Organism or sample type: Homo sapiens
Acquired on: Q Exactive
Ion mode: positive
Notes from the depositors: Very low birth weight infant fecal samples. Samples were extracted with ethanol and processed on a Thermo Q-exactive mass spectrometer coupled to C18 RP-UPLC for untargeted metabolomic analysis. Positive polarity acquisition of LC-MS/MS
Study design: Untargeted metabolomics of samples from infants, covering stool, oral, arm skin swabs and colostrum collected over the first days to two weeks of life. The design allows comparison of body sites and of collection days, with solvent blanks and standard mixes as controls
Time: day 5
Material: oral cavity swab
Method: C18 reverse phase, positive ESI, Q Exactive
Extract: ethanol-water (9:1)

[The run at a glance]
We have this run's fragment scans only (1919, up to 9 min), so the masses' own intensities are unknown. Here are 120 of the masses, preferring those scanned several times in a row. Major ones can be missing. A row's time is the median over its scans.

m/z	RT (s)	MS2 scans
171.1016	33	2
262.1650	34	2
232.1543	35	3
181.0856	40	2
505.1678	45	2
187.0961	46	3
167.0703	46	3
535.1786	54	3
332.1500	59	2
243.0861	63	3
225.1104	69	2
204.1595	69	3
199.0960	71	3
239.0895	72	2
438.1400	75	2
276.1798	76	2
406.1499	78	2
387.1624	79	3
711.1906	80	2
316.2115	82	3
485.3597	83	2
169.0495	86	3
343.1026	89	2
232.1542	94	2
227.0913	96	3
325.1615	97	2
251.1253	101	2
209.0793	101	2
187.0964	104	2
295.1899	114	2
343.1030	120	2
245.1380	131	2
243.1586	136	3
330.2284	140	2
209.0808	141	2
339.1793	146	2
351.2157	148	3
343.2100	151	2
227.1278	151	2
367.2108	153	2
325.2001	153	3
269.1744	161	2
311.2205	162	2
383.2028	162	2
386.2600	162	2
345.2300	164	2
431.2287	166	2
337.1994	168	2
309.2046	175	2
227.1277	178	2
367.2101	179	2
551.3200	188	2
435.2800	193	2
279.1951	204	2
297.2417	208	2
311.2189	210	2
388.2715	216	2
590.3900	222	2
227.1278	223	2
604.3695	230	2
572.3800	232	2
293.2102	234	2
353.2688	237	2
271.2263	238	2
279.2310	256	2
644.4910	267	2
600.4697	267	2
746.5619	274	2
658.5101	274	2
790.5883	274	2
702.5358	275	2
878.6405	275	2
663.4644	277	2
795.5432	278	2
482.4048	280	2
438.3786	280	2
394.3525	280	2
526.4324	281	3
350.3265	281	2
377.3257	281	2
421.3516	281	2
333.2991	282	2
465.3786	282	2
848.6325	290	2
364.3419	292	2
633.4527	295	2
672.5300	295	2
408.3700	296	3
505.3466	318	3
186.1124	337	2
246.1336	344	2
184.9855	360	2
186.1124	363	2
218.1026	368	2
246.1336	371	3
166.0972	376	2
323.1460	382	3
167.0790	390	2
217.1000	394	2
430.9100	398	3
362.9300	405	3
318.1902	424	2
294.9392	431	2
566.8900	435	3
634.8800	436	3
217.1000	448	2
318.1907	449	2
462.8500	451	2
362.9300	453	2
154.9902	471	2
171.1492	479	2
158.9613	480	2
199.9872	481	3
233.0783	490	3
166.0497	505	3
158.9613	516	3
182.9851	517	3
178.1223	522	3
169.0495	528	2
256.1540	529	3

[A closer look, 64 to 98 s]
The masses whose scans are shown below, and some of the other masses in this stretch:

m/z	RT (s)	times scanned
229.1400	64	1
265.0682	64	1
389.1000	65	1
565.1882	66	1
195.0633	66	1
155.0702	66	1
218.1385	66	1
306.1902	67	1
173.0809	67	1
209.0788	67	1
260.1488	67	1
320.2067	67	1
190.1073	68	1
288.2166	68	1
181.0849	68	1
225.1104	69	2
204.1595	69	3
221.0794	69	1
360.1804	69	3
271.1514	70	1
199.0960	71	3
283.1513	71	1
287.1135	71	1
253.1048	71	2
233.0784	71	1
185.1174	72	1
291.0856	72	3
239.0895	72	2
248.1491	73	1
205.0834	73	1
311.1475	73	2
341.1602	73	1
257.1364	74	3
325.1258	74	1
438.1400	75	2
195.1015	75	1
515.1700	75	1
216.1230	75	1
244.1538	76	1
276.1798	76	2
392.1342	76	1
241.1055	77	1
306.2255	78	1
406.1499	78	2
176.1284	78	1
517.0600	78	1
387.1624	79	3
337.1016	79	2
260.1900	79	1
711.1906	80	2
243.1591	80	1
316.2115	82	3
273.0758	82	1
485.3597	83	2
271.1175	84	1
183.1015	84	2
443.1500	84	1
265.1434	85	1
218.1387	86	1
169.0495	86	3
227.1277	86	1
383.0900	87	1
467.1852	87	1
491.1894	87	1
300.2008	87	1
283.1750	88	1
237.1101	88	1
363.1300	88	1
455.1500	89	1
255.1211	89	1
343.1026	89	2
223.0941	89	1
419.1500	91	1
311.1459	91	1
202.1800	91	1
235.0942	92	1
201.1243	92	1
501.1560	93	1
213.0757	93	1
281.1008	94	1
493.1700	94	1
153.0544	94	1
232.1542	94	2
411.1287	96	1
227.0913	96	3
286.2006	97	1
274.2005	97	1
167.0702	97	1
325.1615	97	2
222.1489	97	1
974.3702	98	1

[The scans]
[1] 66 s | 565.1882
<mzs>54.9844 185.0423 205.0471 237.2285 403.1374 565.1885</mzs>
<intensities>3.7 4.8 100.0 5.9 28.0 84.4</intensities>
The ion is C25H34NaO13+.
Peaks:
185.0423 = C6H10NaO5+
205.0471 = C9H10NaO4+
403.1374 = C19H24NaO8+ (loss of C6H10O5)
565.1885 = C25H34NaO13+ (precursor)

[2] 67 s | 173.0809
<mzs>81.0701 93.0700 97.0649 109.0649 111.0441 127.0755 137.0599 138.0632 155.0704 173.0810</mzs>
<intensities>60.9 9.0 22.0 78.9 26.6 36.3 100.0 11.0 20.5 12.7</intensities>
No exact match. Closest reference: Terrein, CC=CC1=CC(=O)C(O)C1O ([M+H]+ 155.0703), shifted by +18.0106 (+H2O). (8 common, 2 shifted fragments) Ion formula C8H13O4+. Treat the relationship as a lead only.
Peaks:
81.0701 = C6H9+ (loss of C2H4O4)
93.0700 = C7H9+ (loss of CH4O4)
97.0649 = C6H9O+ (loss of C2H4O3)
109.0649 = C7H9O+ (loss of CH2O2 + H2O)
111.0441 = C6H7O2+ (loss of C2H6O2)
127.0755 = C7H11O2+ (loss of CH2O2)
137.0599 = C8H9O2+ (loss of 2 H2O)
155.0704 = C8H11O3+ (loss of H2O)
173.0810 = C8H13O4+ (precursor)

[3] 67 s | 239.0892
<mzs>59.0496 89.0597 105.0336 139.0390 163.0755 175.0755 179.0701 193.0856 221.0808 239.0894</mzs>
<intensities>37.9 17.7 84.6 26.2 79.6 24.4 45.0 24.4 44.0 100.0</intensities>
The ion is C10H16NaO5+. Another ion of the same compound would help confirm this.
Peaks:
59.0496 = C3H7O+ (loss of C7H9NaO4)
89.0597 = C4H9O2+ (loss of C6H7NaO3)
105.0336 = C7H5O+
139.0390 = C7H7O3+
163.0755 = C10H11O2+
179.0701 = C10H11O3+
239.0894 = C10H16NaO5+ (precursor)

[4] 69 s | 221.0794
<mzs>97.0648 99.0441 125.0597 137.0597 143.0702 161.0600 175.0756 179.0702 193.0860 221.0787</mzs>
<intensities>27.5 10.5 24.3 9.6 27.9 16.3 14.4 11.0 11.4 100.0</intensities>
Best ion formula, uncertain: C10H14NaO4+.
Peaks:
97.0648 = C6H9O+ (loss of C4H5NaO3)
99.0441 = C5H7O2+ (loss of C5H7NaO2)
125.0597 = C7H9O2+ (loss of C3H5NaO2)
137.0597 = C8H9O2+ (loss of C2H5NaO2)
143.0702 = C7H11O3+ (loss of C3H3NaO)
161.0600 = C10H9O2+
179.0702 = C10H11O3+
221.0787 = C10H14NaO4+ (precursor)
Structure candidates for C10H14O4 [M+Na]+, most likely first:
3,4-diacetylhexane-2,5-dione, CC(=O)C(C(C)=O)C(C(C)=O)C(C)=O, p=0.10
not listed, p=0.90

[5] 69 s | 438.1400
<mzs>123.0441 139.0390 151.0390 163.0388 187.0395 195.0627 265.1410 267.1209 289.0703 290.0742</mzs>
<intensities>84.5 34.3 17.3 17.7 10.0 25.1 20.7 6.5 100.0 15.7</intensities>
Likely formula C20H20O10 ([M+NH4]+, ion C20H24NO10+).
Peaks:
123.0441 = C7H7O2+
139.0390 = C7H7O3+
151.0390 = C8H7O3+
163.0388 = C9H7O3+
187.0395 = C11H7O3+
289.0703 = C15H13O6+ (loss of C5H11NO4)

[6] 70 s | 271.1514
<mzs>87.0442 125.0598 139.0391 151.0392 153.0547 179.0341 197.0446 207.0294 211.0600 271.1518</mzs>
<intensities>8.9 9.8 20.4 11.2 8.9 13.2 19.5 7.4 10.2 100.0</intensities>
Best ion formula, uncertain: C12H24NaO5+.

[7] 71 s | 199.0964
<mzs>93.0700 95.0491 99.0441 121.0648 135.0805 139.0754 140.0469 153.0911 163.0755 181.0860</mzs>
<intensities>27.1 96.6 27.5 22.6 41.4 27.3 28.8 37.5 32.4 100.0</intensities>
The ion is C10H15O4+.
Peaks:
93.0700 = C7H9+ (loss of C3H6O4)
95.0491 = C6H7O+ (loss of C4H8O3)
99.0441 = C5H7O2+ (loss of C5H8O2)
121.0648 = C8H9O+ (loss of C2H6O3)
139.0754 = C8H11O2+ (loss of C2H4O2)
140.0469 = C7H8O3+•
153.0911 = C9H13O2+ (loss of CH2O2)
163.0755 = C10H11O2+ (loss of 2 H2O)
181.0860 = C10H13O3+ (loss of H2O)

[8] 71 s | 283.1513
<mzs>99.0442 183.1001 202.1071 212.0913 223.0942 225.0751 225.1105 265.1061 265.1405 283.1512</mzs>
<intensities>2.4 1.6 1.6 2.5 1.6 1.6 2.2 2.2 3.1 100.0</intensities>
Likely formula C13H24O5 ([M+Na]+, ion C13H24NaO5+). This scan alone may not settle the call.
Peaks:
99.0442 = C5H7O2+ (loss of C8H17NaO3)
183.1001 = C8H16NaO3+ (loss of C5H8O2)
223.0942 = C10H16NaO4+ (loss of C3H8O)
225.1105 = C10H18NaO4+ (loss of C3H6O)
265.1405 = C13H22NaO4+ (loss of H2O)
283.1512 = C13H24NaO5+ (precursor)

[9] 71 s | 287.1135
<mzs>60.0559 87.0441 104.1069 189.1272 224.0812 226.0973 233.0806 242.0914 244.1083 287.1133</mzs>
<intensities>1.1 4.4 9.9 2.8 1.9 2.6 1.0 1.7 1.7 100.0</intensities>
Best ion formula, uncertain: C14H15N4O3+.
Peaks:
87.0441 = C4H7O2+
189.1272 = C11H15N3+•
224.0812 = C13H10N3O+ (loss of CH5NO2)
226.0973 = C13H12N3O+ (loss of CH3NO2)
233.0806 = C11H11N3O3+•
242.0914 = C13H12N3O2+ (loss of CH3NO)
244.1083 = C13H14N3O2+ (loss of HNCO)
287.1133 = C14H15N4O3+ (precursor)

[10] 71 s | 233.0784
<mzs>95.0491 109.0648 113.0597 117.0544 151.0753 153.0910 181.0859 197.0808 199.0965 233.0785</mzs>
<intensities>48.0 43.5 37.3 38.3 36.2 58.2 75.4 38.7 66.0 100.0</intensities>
Likely formula C11H14O4 ([M+Na]+, ion C11H14NaO4+).
Peaks:
95.0491 = C6H7O+ (loss of C5H7NaO3)
109.0648 = C7H9O+ (loss of C4H5NaO3)
113.0597 = C6H9O2+ (loss of C5H5NaO2)
117.0544 = C5H9O3+ (loss of C6H5NaO)
151.0753 = C9H11O2+ (loss of C2H3NaO2)
153.0910 = C9H13O2+ (loss of C2HNaO2)
181.0859 = C10H13O3+ (loss of CHNaO)
197.0808 = C10H13O4+ (loss of CHNa)
233.0785 = C11H14NaO4+ (precursor)

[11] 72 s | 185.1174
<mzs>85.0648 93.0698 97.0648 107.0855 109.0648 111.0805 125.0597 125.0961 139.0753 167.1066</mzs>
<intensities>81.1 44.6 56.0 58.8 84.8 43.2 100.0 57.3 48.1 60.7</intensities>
Likely formula C10H16O3 ([M+H]+, ion C10H17O3+).
Peaks:
85.0648 = C5H9O+ (loss of C5H8O2)
93.0698 = C7H9+ (loss of C3H8O3)
97.0648 = C6H9O+ (loss of C4H8O2)
107.0855 = C8H11+ (loss of C2H6O3)
109.0648 = C7H9O+ (loss of C3H8O2)
111.0805 = C7H11O+ (loss of C3H6O2)
125.0597 = C7H9O2+ (loss of C3H8O)
139.0753 = C8H11O2+ (loss of C2H6O)
167.1066 = C10H15O2+ (loss of H2O)

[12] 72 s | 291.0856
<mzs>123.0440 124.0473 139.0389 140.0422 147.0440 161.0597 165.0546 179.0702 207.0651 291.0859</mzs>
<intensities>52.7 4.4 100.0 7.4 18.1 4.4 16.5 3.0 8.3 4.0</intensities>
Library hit: epicatechin; C15H14O6; [M+H]+; Oc1cc(O)c2c(c1)OC(c1ccc(O)c(O)c1)C(O)C2. Ambiguous: 3`,4,4`,5,7-Pentahydroxyflavan (Oc1cc(O)c2c(c1)OC(c1ccc(O)c(O)c1)CC2O) fits too. Compound class: Flavonoids.
Peaks:
123.0440 = C7H7O2+ (loss of C8H8O4)
139.0389 = C7H7O3+ (loss of C8H8O3)
147.0440 = C9H7O2+ (loss of C6H8O4)
161.0597 = C10H9O2+ (loss of C5H6O4)
165.0546 = C9H9O3+ (loss of C6H6O3)
179.0702 = C10H11O3+ (loss of C5H4O3)
207.0651 = C11H11O4+ (loss of C4H4O2)
291.0859 = C15H15O6+ (precursor)

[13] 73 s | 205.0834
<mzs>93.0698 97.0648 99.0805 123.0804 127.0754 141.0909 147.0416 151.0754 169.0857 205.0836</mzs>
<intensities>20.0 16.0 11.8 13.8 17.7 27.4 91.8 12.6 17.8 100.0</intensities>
The ion is C10H14NaO3+. This scan alone may not settle the call.
Peaks:
93.0698 = C7H9+ (loss of C3H5NaO3)
97.0648 = C6H9O+ (loss of C4H5NaO2)
99.0805 = C6H11O+ (loss of C4H3NaO2)
127.0754 = C7H11O2+ (loss of C3H3NaO)
141.0909 = C8H13O2+ (loss of C2HNaO)
147.0416 = C7H8NaO2+ (loss of C3H6O)
151.0754 = C9H11O2+ (loss of CH3NaO)
169.0857 = C9H13O3+ (loss of CHNa)
205.0836 = C10H14NaO3+ (precursor)

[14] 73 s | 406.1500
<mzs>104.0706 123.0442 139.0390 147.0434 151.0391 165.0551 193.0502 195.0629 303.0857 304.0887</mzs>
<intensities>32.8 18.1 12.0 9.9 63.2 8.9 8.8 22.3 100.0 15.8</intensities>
Likely formula C20H23NO8 ([M+H]+, ion C20H24NO8+).
Peaks:
104.0706 = C4H10NO2+
123.0442 = C7H7O2+
139.0390 = C7H7O3+
147.0434 = C9H7O2+
151.0391 = C8H7O3+
165.0551 = C9H9O3+
193.0502 = C10H9O4+
303.0857 = C16H15O6+ (loss of C4H9NO2)
Structure candidates for C20H23NO8 [M+H]+, most likely first:
O=C(O)CCCNCc1c(O)cc(O)c2c1OC(c1ccc(O)c(O)c1)C(O)C2 (in silico), p=0.20
not listed, p=0.80

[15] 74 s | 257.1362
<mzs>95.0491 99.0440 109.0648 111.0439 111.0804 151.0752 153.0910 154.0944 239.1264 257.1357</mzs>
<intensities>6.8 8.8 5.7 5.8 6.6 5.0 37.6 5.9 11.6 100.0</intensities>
Best ion formula, uncertain: C11H22NaO5+.
Peaks:
95.0491 = C6H7O+
99.0440 = C5H7O2+
109.0648 = C7H9O+
111.0439 = C6H7O2+
111.0804 = C7H11O+
151.0752 = C9H11O2+
153.0910 = C9H13O2+
239.1264 = C11H20NaO4+ (loss of H2O)
257.1357 = C11H22NaO5+ (precursor)

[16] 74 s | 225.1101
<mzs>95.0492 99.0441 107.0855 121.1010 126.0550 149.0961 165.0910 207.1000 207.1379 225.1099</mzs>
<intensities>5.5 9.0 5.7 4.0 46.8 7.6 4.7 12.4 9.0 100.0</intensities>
Best ion formula, uncertain: C10H18NaO4+. This scan alone may not settle the call.

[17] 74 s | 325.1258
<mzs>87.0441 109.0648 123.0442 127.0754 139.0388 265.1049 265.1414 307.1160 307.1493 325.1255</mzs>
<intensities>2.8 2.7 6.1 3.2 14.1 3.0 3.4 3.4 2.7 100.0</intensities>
Best ion formula, uncertain: C14H22NaO7+.
Peaks:
87.0441 = C4H7O2+
109.0648 = C7H9O+
123.0442 = C7H7O2+
127.0754 = C7H11O2+ (loss of C7H11NaO5)
139.0388 = C7H7O3+ (loss of C7H15NaO4)
265.1049 = C12H18NaO5+ (loss of C2H4O2)
307.1160 = C14H20NaO6+ (loss of H2O)
325.1255 = C14H22NaO7+ (precursor)

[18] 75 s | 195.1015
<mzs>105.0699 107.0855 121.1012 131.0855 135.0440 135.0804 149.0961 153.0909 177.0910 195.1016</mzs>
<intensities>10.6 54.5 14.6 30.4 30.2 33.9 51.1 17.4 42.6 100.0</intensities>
Likely formula C11H14O3 ([M+H]+, ion C11H15O3+).
Peaks:
105.0699 = C8H9+ (loss of C3H6O3)
107.0855 = C8H11+ (loss of C3H4O3)
131.0855 = C10H11+ (loss of CH2O2 + H2O)
135.0440 = C8H7O2+ (loss of C3H8O)
153.0909 = C9H13O2+ (loss of C2H2O)
177.0910 = C11H13O2+ (loss of H2O)
195.1016 = C11H15O3+ (precursor)

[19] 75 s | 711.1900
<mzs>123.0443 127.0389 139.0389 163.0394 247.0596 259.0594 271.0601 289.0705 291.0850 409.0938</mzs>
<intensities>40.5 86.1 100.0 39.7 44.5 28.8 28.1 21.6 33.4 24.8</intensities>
Likely formula C35H34O16 ([M+H]+, ion C35H35O16+). Likely class: Flavonoids.
Peaks:
123.0443 = C7H7O2+
127.0389 = C6H7O3+
139.0389 = C7H7O3+
163.0394 = C9H7O3+
247.0596 = C13H11O5+
259.0594 = C14H11O5+
271.0601 = C15H11O5+
289.0705 = C15H13O6+
291.0850 = C15H15O6+
409.0938 = C22H17O8+
Structure candidates for C35H34O16 [M+H]+, most likely first:
Oc1cc(O)c2c(c1)OC(c1ccc(O)c(O)c1)C(OC1OCC(O)C(O)C1O)C2c1c(O)cc(O)c2c1OC(c1ccc(O)c(O)c1)C(O)C2 (in silico), p=0.16
Oc1cc(O)c2c(c1)OC(c1ccc(O)c(O)c1)C(O)C2c1c(OC2OCC(O)C(O)C2O)cc(O)c2c1OC(c1ccc(O)c(O)c1)C(O)C2, p=0.06
not listed, p=0.78

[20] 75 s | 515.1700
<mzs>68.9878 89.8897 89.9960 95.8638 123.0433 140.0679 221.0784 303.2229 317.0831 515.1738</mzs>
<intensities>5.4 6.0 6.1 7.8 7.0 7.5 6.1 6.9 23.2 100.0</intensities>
Best ion formula, uncertain: C21H32NaO13+. This scan alone may not settle the call.

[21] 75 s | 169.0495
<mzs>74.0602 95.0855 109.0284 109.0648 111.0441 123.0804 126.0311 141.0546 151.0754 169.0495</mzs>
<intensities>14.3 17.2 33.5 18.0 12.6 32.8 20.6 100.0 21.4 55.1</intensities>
Likely formula C8H8O4 ([M+H]+, ion C8H9O4+).
Peaks:
109.0284 = C6H5O2+ (loss of C2H4O2)
111.0441 = C6H7O2+ (loss of C2H2O2)
126.0311 = C6H6O3+•
141.0546 = C7H9O3+ (loss of CO)
169.0495 = C8H9O4+ (precursor)
Structure candidates for C8H8O4 [M+H]+, most likely first:
2,6-Dimethoxyquinone, COC1=CC(=O)C=C(OC)C1=O, p=0.18
2,5-Dimethoxy-1,4-benzoquinone, COC1=CC(=O)C(OC)=CC1=O, p=0.14
4,5-dimethoxycyclohexa-3,5-diene-1,2-dione, COC1=CC(=O)C(=O)C=C1OC, p=0.05
3,5-dimethoxycyclohexa-3,5-diene-1,2-dione, COC1=CC(=O)C(=O)C(OC)=C1, p=0.04
not listed, p=0.59

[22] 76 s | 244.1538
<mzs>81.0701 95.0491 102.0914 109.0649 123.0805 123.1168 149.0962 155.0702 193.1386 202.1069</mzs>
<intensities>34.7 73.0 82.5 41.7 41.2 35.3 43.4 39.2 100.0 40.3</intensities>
The ion is C12H22NO4+.
Peaks:
81.0701 = C6H9+ (loss of C6H13NO4)
95.0491 = C6H7O+ (loss of C6H15NO3)
109.0649 = C7H9O+ (loss of C5H13NO3)
123.1168 = C9H15+ (loss of C3H7NO4)
155.0702 = C8H11O3+ (loss of C4H11NO)
202.1069 = C9H16NO4+ (loss of C3H6)

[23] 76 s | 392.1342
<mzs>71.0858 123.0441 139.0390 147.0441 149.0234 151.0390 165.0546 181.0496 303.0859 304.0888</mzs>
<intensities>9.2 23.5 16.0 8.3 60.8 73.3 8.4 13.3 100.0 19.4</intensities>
Likely formula C19H18O8 ([M+NH4]+, ion C19H22NO8+).
Peaks:
71.0858 = C5H11+
123.0441 = C7H7O2+
139.0390 = C7H7O3+
147.0441 = C9H7O2+
149.0234 = C8H5O3+
151.0390 = C8H7O3+
165.0546 = C9H9O3+
181.0496 = C9H9O4+
303.0859 = C16H15O6+ (loss of C3H7NO2)

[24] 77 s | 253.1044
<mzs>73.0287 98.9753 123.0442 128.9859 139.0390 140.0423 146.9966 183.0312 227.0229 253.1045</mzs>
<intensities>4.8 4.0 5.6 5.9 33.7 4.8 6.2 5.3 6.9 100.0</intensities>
Likely formula C11H18O5 ([M+Na]+, ion C11H18NaO5+).
Peaks:
73.0287 = C3H5O2+ (loss of C8H13NaO3)
123.0442 = C7H7O2+
139.0390 = C7H7O3+
253.1045 = C11H18NaO5+ (precursor)

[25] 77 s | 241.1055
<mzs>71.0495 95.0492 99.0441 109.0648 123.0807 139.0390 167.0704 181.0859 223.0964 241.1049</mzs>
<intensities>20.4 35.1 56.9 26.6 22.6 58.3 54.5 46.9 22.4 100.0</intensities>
Ranked ion formulas (unconfirmed): C12H17O5+, score 0.78. Top candidate: [M+H]+ of C12H16O5. Assuming C12H17O5+: peaks explained: 223.0964 C12H15O4+, 181.0859 C10H13O3+, 167.0704 C9H11O3+, 139.0390 C7H7O3+, 109.0648 C7H9O+, 99.0441 C5H7O2+, 95.0492 C6H7O+, 71.0495 C4H7O+. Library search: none.

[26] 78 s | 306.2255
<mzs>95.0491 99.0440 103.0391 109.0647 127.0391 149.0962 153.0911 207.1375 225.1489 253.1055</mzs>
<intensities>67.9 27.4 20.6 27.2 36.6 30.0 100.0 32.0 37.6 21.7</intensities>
Best ion formula, uncertain: C15H32NO5+.
Peaks:
95.0491 = C6H7O+
99.0440 = C5H7O2+
103.0391 = C4H7O3+
109.0647 = C7H9O+
127.0391 = C6H7O3+
153.0911 = C9H13O2+
207.1375 = C13H19O2+
225.1489 = C13H21O3+

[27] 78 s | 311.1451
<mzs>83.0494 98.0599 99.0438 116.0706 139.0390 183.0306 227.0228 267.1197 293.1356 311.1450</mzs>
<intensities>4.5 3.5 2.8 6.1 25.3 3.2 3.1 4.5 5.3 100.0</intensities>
Best ion formula, uncertain: C14H24NaO6+. This scan alone may not settle the call.
Peaks:
83.0494 = C5H7O+
99.0438 = C5H7O2+
139.0390 = C7H7O3+
267.1197 = C12H20NaO5+ (loss of C2H4O)
293.1356 = C14H22NaO5+ (loss of H2O)
311.1450 = C14H24NaO6+ (precursor)

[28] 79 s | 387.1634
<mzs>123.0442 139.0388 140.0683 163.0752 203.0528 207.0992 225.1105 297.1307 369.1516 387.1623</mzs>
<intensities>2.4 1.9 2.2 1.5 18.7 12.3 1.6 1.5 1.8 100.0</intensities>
Likely formula C16H28O9 ([M+Na]+, ion C16H28NaO9+).
Peaks:
123.0442 = C7H7O2+
139.0388 = C7H7O3+
163.0752 = C10H11O2+
203.0528 = C6H12NaO6+ (loss of C10H16O3)
207.0992 = C10H16NaO3+ (loss of C6H12O6)
225.1105 = C10H18NaO4+ (loss of C6H10O5)
297.1307 = C13H22NaO6+ (loss of C3H6O3)
369.1516 = C16H26NaO8+ (loss of H2O)
387.1623 = C16H28NaO9+ (precursor)

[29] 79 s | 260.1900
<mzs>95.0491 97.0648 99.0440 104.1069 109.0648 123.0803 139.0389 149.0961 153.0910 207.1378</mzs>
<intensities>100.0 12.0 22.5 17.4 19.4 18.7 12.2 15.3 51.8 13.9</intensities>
No formula scored well. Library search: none.

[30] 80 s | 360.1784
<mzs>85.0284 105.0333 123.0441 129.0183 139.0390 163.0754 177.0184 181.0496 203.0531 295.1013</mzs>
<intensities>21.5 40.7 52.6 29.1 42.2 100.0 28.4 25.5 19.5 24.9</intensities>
Likely formula C20H22O5 ([M+NH4]+, ion C20H26NO5+). Likely class: Benzene and substituted derivatives. This scan alone may not settle the call.
Peaks:
85.0284 = C4H5O2+
105.0333 = C7H5O+
123.0441 = C7H7O2+
129.0183 = C5H5O4+
139.0390 = C7H7O3+
163.0754 = C10H11O2+ (loss of C10H15NO3)
177.0184 = C9H5O4+ (loss of C11H21NO)
181.0496 = C9H9O4+ (loss of C11H17NO)
Structure candidates for C20H22O5 [M+NH4]+, most likely first:
Di(propylene glycol) dibenzoate, CC(COCC(C)OC(=O)c1ccccc1)OC(=O)c1ccccc1, p=0.27
2-(2-benzoyloxypropoxy)propyl benzoate, CC(COC(=O)c1ccccc1)OCC(C)OC(=O)c1ccccc1, p=0.11
3-(3-benzoyloxypropoxy)propyl benzoate, O=C(OCCCOCCCOC(=O)c1ccccc1)c1ccccc1, p=0.07
2-(1-benzoyloxypropan-2-yloxy)propyl benzoate, CC(COC(=O)c1ccccc1)OC(C)COC(=O)c1ccccc1, p=0.06
not listed, p=0.49

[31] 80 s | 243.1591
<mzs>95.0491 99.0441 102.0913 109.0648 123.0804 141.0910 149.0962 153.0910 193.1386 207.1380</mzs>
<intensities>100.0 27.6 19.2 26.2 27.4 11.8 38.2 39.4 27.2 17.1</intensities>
Likely formula C13H22O4 ([M+H]+, ion C13H23O4+).
Peaks:
95.0491 = C6H7O+ (loss of C7H16O3)
99.0441 = C5H7O2+ (loss of C8H16O2)
109.0648 = C7H9O+ (loss of C6H14O3)
141.0910 = C8H13O2+ (loss of C5H10O2)
153.0910 = C9H13O2+ (loss of C4H10O2)
207.1380 = C13H19O2+ (loss of 2 H2O)

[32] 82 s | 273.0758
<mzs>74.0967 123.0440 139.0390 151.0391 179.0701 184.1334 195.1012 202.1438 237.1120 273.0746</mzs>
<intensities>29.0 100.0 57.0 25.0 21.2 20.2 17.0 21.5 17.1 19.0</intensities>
The ion is C15H13O5+.
Peaks:
123.0440 = C7H7O2+ (loss of C8H6O3)
139.0390 = C7H7O3+ (loss of C8H6O2)
151.0391 = C8H7O3+ (loss of C7H6O2)
273.0746 = C15H13O5+ (precursor)
Structure candidates, most likely first:
epicatechin, Oc1cc(O)c2c(c1)OC(c1ccc(O)c(O)c1)C(O)C2 as [M+H-H2O]+, p=0.13
Glycinol, Oc1ccc2c(c1)OCC1(O)c3ccc(O)cc3OC21 as [M+H]+, p=0.03
not listed, p=0.84

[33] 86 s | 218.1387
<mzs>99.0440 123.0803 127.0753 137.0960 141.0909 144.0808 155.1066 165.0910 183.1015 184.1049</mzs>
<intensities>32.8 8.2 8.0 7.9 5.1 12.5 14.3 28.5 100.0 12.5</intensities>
Likely formula C10H16O4 ([M+NH4]+, ion C10H20NO4+).
Peaks:
99.0440 = C5H7O2+ (loss of C5H13NO2)
127.0753 = C7H11O2+ (loss of C3H9NO2)
137.0960 = C9H13O+
141.0909 = C8H13O2+ (loss of C2H7NO2)
155.1066 = C9H15O2+ (loss of CH5NO2)
165.0910 = C10H13O2+ (loss of 2 H2O + NH3)
183.1015 = C10H15O3+ (loss of H2O + NH3)
Structure candidates for C10H16O4 [M+NH4]+, most likely first:
6,9-dioxo-decanoic acid, CC(=O)CCC(=O)CCCCC(=O)O, p=0.18
not listed, p=0.82

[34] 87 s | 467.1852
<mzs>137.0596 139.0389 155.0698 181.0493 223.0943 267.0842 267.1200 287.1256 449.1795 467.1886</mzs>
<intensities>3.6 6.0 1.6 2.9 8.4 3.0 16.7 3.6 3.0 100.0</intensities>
Best ion formula, uncertain: C21H32NaO10+.
Peaks:
137.0596 = C8H9O2+
139.0389 = C7H7O3+
155.0698 = C8H11O3+
181.0493 = C9H9O4+
223.0943 = C10H16NaO4+
267.0842 = C11H16NaO6+
267.1200 = C12H20NaO5+
287.1256 = C15H20NaO4+ (loss of C6H12O6)
449.1795 = C21H30NaO9+ (loss of H2O)
467.1886 = C21H32NaO10+ (precursor)

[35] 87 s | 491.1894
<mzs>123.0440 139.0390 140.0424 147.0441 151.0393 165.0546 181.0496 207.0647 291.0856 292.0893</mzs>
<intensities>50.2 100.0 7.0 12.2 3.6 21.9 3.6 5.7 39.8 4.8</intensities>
Best ion formula, uncertain: C25H31O10+.
Peaks:
123.0440 = C7H7O2+
139.0390 = C7H7O3+
147.0441 = C9H7O2+
165.0546 = C9H9O3+
207.0647 = C11H11O4+
291.0856 = C15H15O6+

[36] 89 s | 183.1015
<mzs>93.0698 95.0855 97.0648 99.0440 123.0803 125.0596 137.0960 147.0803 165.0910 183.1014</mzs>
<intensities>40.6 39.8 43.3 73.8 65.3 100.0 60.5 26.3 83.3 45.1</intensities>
The ion is C10H15O3+.
Peaks:
93.0698 = C7H9+ (loss of C3H6O3)
95.0855 = C7H11+ (loss of C3H4O3)
97.0648 = C6H9O+ (loss of C4H6O2)
99.0440 = C5H7O2+ (loss of C5H8O)
125.0596 = C7H9O2+ (loss of C3H6O)
137.0960 = C9H13O+ (loss of CH2O2)
147.0803 = C10H11O+ (loss of 2 H2O)
165.0910 = C10H13O2+ (loss of H2O)
183.1014 = C10H15O3+ (precursor)

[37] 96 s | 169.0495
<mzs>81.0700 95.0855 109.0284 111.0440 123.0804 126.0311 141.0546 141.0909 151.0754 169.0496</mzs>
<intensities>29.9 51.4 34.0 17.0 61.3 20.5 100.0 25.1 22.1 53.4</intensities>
Likely formula C8H8O4 ([M+H]+, ion C8H9O4+).
Peaks:
81.0700 = C6H9+ (loss of C2O4)
109.0284 = C6H5O2+ (loss of C2H4O2)
111.0440 = C6H7O2+ (loss of C2H2O2)
126.0311 = C6H6O3+•
141.0546 = C7H9O3+ (loss of CO)
169.0496 = C8H9O4+ (precursor)
Structure candidates for C8H8O4 [M+H]+, most likely first:
2,6-Dimethoxyquinone, COC1=CC(=O)C=C(OC)C1=O, p=0.18
2,5-Dimethoxy-1,4-benzoquinone, COC1=CC(=O)C(OC)=CC1=O, p=0.14
4,5-dimethoxycyclohexa-3,5-diene-1,2-dione, COC1=CC(=O)C(=O)C=C1OC, p=0.05
3,5-dimethoxycyclohexa-3,5-diene-1,2-dione, COC1=CC(=O)C(=O)C(OC)=C1, p=0.04
not listed, p=0.59

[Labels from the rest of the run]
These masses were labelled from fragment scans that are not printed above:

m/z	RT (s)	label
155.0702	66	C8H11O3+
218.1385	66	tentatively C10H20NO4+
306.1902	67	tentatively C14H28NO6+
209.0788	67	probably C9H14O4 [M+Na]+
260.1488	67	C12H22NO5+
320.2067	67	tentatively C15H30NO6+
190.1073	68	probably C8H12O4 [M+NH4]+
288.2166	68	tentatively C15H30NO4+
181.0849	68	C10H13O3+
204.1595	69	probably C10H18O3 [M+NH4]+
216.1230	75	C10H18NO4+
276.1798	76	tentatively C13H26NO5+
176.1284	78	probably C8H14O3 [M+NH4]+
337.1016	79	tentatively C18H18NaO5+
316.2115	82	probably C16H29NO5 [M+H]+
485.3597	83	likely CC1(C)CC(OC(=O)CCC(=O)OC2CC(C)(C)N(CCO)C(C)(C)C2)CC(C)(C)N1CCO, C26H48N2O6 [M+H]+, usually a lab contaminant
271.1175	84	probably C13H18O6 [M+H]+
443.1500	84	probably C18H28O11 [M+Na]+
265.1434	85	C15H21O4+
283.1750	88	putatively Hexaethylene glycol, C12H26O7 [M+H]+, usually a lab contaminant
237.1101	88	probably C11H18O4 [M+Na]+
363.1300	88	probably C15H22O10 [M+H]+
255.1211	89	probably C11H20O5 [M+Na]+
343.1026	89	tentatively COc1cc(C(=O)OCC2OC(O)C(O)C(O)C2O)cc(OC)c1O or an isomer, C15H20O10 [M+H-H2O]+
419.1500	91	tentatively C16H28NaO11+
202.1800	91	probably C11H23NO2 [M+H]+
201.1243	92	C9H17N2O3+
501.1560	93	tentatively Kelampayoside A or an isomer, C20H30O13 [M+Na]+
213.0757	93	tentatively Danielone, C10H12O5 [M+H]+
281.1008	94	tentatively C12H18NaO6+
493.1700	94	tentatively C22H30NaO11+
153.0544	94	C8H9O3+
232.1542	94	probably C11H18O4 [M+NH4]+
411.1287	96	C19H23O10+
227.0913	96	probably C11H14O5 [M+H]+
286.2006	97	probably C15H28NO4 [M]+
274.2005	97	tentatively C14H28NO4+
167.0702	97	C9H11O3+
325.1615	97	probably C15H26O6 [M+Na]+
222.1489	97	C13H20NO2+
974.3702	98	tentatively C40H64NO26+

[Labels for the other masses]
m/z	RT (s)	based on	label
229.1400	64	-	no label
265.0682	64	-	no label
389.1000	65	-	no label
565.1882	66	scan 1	C25H34NaO13+
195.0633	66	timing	probably [M+Na]+ of the molecule that gives 190.1073 (C8H12O4)
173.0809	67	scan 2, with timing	probably [M+H]+ of the molecule that gives 190.1073 (C8H12O4)
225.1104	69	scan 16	tentatively C10H18NaO4+
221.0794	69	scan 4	tentatively C10H14NaO4+
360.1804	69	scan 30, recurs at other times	probably C20H22O5 [M+NH4]+ (perhaps background, or a peak's tail)
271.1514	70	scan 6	tentatively C12H24NaO5+
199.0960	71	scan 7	C10H15O4+
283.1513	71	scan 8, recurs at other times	probably C13H24O5 [M+Na]+ (perhaps background, or a peak's tail)
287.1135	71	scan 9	tentatively C14H15N4O3+
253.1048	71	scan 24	probably C11H18O5 [M+Na]+
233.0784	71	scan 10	probably C11H14O4 [M+Na]+
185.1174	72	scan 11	probably C10H16O3 [M+H]+
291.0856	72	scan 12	putatively epicatechin or an isomer, C15H14O6 [M+H]+
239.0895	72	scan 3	probably C10H16NaO5+
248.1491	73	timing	probably [M+NH4]+ of the molecule that gives 253.1048 (C11H18O5)
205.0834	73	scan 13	probably C10H14NaO3+
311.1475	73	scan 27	tentatively C14H24NaO6+
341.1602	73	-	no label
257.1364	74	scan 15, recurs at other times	tentatively C11H22NaO5+ (perhaps background, or a peak's tail)
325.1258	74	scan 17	tentatively C14H22NaO7+
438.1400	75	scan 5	probably C20H20O10 [M+NH4]+
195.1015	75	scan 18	probably C11H14O3 [M+H]+
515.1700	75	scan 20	tentatively C21H32NaO13+
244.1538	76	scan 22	C12H22NO4+
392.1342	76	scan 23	probably C19H18O8 [M+NH4]+
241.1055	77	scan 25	no label
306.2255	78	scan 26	tentatively C15H32NO5+
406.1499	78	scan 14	probably C20H23NO8 [M+H]+
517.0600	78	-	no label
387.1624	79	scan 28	probably C16H28O9 [M+Na]+
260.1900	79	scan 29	no label
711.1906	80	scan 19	probably C35H34O16 [M+H]+
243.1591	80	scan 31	probably C13H22O4 [M+H]+
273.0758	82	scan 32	C15H13O5+
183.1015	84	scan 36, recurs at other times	C10H15O3+ (perhaps background, or a peak's tail)
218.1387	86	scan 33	probably C10H16O4 [M+NH4]+
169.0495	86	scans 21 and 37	probably C8H8O4 [M+H]+
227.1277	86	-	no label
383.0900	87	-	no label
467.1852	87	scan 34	tentatively C21H32NaO10+
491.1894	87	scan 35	tentatively C25H31O10+
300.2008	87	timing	probably [M+NH4]+ of the molecule that gives 283.1750 (putatively Hexaethylene glycol), usually a lab contaminant
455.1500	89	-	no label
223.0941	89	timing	probably [M+Na]+ of the molecule that gives 218.1387 (C10H16O4)
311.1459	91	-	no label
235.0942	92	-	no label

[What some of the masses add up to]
- At 68 s, 3 masses probably come from one molecule, C8H12O4: 190.1073 [M+NH4]+, 173.0809 [M+H]+ and 195.0633 [M+Na]+.
- At 71 s, 2 masses probably come from one molecule, C11H18O5: 253.1048 [M+Na]+ and 248.1491 [M+NH4]+.
- At 86 s, 2 masses probably come from one molecule, C10H16O4: 218.1387 [M+NH4]+ and 223.0941 [M+Na]+.
- At 88 s, 2 masses probably come from one molecule, putatively Hexaethylene glycol (C12H26O7), usually a lab contaminant: 283.1750 [M+H]+ and 300.2008 [M+NH4]+.